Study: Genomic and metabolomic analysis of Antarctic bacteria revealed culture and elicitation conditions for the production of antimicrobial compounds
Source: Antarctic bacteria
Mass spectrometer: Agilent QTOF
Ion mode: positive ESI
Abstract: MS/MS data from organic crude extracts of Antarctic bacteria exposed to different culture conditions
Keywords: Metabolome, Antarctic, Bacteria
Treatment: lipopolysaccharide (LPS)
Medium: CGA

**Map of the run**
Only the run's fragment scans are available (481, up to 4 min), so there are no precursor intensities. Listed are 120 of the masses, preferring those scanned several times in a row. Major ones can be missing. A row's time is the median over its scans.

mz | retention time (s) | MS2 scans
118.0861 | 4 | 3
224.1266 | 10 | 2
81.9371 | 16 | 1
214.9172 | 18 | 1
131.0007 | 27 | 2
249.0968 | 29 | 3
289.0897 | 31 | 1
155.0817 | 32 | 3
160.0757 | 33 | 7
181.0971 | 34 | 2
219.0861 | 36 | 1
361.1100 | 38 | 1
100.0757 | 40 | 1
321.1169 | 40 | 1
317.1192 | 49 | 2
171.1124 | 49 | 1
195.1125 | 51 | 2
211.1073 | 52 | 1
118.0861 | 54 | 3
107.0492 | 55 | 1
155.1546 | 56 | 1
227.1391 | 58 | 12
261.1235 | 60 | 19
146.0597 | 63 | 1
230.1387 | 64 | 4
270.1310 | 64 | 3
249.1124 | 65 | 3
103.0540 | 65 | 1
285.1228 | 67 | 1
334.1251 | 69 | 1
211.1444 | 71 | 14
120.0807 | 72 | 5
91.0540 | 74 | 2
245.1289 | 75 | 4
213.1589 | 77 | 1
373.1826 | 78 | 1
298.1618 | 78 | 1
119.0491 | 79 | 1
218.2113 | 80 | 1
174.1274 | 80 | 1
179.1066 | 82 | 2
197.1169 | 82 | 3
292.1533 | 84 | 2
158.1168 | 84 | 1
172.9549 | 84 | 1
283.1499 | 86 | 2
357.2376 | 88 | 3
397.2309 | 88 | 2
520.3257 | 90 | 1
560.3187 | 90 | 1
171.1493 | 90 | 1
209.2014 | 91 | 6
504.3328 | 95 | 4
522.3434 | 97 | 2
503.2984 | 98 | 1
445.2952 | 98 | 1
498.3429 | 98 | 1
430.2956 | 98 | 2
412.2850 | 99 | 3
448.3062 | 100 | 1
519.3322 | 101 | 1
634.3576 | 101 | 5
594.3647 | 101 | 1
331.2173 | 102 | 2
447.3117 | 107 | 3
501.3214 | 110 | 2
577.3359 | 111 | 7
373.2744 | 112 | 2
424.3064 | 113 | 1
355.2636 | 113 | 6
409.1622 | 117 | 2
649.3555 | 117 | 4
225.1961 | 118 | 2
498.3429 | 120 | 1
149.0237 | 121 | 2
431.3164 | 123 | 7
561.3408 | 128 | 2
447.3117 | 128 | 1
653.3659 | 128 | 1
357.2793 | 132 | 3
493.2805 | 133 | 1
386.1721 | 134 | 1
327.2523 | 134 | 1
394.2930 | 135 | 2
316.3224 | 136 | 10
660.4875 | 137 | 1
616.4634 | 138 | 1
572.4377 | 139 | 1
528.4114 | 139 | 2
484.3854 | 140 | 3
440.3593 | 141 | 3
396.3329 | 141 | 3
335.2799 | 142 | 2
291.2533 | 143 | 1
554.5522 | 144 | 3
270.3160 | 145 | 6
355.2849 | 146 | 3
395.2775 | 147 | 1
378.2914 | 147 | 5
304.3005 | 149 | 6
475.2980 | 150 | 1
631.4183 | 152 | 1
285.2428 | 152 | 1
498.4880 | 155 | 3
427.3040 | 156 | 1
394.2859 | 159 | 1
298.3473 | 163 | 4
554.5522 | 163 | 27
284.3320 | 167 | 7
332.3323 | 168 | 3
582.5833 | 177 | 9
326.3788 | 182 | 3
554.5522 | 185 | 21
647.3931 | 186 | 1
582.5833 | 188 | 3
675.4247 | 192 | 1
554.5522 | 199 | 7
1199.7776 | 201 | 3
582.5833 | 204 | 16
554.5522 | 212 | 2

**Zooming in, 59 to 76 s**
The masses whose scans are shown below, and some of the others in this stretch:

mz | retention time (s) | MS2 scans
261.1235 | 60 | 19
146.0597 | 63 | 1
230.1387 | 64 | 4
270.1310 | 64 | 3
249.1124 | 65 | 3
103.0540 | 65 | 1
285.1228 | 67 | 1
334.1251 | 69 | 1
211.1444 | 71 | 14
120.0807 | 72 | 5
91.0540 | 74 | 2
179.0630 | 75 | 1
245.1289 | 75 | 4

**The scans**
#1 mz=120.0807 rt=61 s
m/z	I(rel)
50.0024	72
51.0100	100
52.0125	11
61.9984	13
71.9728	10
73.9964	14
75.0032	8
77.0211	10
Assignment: Composition C8H10N+; not identified further. Possibly formed in the source. Confidence 0.99.
Peak assignments: m/z 50.0024 C3N+ (C5H10 lost)

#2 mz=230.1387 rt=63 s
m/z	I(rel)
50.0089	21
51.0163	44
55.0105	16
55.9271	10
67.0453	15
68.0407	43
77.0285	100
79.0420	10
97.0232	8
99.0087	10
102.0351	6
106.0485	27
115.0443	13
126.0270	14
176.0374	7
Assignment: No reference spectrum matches. No confident formula. Small ions: 106.0485 C3H8NO3+, 99.0087 C4H3O3+.

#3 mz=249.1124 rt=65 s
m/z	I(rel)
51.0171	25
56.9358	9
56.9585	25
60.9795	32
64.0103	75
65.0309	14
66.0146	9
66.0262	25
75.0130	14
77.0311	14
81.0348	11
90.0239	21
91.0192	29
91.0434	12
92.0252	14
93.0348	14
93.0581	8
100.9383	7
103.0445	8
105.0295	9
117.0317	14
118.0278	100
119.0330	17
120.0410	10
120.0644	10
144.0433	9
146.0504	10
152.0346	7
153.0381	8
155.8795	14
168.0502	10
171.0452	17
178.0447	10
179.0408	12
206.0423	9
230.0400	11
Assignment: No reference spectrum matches. No confident formula. Small ions: 81.0348 C5H5O+.

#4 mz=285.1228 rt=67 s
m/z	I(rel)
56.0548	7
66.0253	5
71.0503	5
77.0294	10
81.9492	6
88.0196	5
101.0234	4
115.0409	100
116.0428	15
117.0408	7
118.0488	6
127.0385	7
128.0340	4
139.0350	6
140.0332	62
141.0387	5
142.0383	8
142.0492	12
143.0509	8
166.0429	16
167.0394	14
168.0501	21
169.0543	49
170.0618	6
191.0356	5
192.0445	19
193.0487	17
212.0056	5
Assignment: Best ion formula, uncertain: C14H18N2NaO3+. This ion alone may not settle the call. Confidence 0.54.
Peak assignments: m/z 71.0503 C4H7O+ | m/z 101.0234 C4H5O3+ | m/z 117.0408 C5H6N2Na+ | m/z 118.0488 C4H8NO3+ | m/z 127.0385 C6H7O3+ | m/z 128.0340 C5H6NO3+ | m/z 139.0350 C5H8NaO3+ | m/z 140.0332 C6H6NO3+ | m/z 142.0492 C6H8NO3+

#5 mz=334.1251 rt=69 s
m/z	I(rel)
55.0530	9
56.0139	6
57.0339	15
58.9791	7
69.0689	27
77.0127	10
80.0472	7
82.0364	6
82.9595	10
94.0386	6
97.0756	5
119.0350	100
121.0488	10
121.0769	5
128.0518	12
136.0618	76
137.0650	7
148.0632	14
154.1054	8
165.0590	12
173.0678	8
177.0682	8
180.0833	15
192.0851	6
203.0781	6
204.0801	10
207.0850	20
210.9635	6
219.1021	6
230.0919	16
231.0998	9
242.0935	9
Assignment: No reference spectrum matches. No confident formula. Small ions: 69.0689 C5H9+, 57.0339 C3H5O+, 56.0139 C2H2NO+, 55.0530 C4H7+.

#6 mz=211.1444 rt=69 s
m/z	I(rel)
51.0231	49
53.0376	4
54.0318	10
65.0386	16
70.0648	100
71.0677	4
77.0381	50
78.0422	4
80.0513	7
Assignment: Tentatively Cyclo(proline-leucine), CC(C)CC1NC(=O)C2CCCN2C1=O or a related isomer (C11H18N2O2, [M+H]+). Confidence 0.51. Class: Carboxylic acids and derivatives.
Peak assignments: m/z 51.0231 C4H3+ | m/z 53.0376 C4H5+ | m/z 65.0386 C5H5+ | m/z 70.0648 C4H8N+ | m/z 77.0381 C6H5+

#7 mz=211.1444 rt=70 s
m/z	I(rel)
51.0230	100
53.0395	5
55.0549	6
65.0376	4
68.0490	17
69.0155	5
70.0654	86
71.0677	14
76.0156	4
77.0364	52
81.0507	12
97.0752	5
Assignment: Ion C11H19N2O2+, likely [M+H]+ of C11H18N2O2; structure open. Confidence 0.83.
Peak assignments: m/z 51.0230 C4H3+ | m/z 53.0395 C4H5+ | m/z 55.0549 C4H7+ | m/z 65.0376 C5H5+ | m/z 68.0490 C4H6N+ | m/z 70.0654 C4H8N+ | m/z 97.0752 C5H9N2+

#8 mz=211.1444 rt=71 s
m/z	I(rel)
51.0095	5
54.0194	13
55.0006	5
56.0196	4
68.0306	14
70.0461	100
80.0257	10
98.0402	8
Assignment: Best ion formula, uncertain: C11H19N2O2+. Some main peaks are unassigned, so the spectrum may be mixed.

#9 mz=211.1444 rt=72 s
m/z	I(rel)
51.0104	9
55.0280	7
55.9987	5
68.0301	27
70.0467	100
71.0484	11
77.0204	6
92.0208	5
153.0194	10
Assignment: Best ion formula, uncertain: C11H19N2O2+. Some main peaks are unassigned, so the spectrum may be mixed.

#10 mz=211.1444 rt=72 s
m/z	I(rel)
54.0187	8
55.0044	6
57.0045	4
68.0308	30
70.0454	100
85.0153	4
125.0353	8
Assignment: Best ion formula, uncertain: C11H19N2O2+. This scan alone may not settle the call. Some main peaks are unassigned, so the spectrum may be mixed.

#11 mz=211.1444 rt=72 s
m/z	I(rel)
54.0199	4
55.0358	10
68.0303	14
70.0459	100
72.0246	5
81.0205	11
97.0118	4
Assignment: Best ion formula, uncertain: C11H19N2O2+. This scan alone may not settle the call. Some main peaks are unassigned, so the spectrum may be mixed.

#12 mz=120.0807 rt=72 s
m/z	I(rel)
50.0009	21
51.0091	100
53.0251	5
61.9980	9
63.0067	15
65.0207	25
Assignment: Composition C8H10N+; not identified further. Confidence 0.99.
Peak assignments: m/z 50.0009 C3N+ (C5H10 lost)

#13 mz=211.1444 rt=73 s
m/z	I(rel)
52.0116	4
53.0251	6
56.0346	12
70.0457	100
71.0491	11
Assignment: Best ion formula, uncertain: C11H19N2O2+. This scan alone may not settle the call. Some main peaks are unassigned, so the spectrum may be mixed.

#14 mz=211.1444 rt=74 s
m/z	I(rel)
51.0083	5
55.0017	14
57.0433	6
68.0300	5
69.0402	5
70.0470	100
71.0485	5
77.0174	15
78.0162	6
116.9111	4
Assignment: Best ion formula, uncertain: C11H19N2O2+. Some main peaks are unassigned, so the spectrum may be mixed.

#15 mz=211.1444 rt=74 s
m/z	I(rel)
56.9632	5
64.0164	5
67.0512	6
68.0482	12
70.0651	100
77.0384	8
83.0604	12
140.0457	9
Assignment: Ion C11H19N2O2+, likely [M+H]+ of C11H18N2O2; structure open. Confidence 0.97.
Peak assignments: m/z 64.0164 C4H2N+ | m/z 68.0482 C4H6N+ | m/z 70.0651 C4H8N+ | m/z 77.0384 C6H5+ | m/z 83.0604 C4H7N2+
Chance of each structure for C11H18N2O2 [M+H]+: Cyclo(proline-leucine), CC(C)CC1NC(=O)C2CCCN2C1=O, p=0.14 | 1-[2-(pyrrolidine-1-carbonyl)pyrrolidin-1-yl]ethanone, CC(=O)N1CCCC1C(=O)N1CCCC1, p=0.06 | other, p=0.80

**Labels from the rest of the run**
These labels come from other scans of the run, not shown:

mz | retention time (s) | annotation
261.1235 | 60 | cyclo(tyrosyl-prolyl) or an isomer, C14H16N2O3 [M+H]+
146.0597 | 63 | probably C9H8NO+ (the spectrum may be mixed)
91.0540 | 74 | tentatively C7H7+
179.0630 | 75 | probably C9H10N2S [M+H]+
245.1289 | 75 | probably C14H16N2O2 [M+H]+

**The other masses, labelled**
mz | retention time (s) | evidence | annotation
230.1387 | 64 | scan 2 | unassigned
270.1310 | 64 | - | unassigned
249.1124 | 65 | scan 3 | unassigned
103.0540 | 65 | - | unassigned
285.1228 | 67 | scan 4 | tentatively C14H18N2NaO3+
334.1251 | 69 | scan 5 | unassigned
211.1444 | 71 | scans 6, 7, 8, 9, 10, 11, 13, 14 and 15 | tentatively Cyclo(proline-leucine) or an isomer, C11H18N2O2 [M+H]+
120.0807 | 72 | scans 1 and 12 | C8H10N+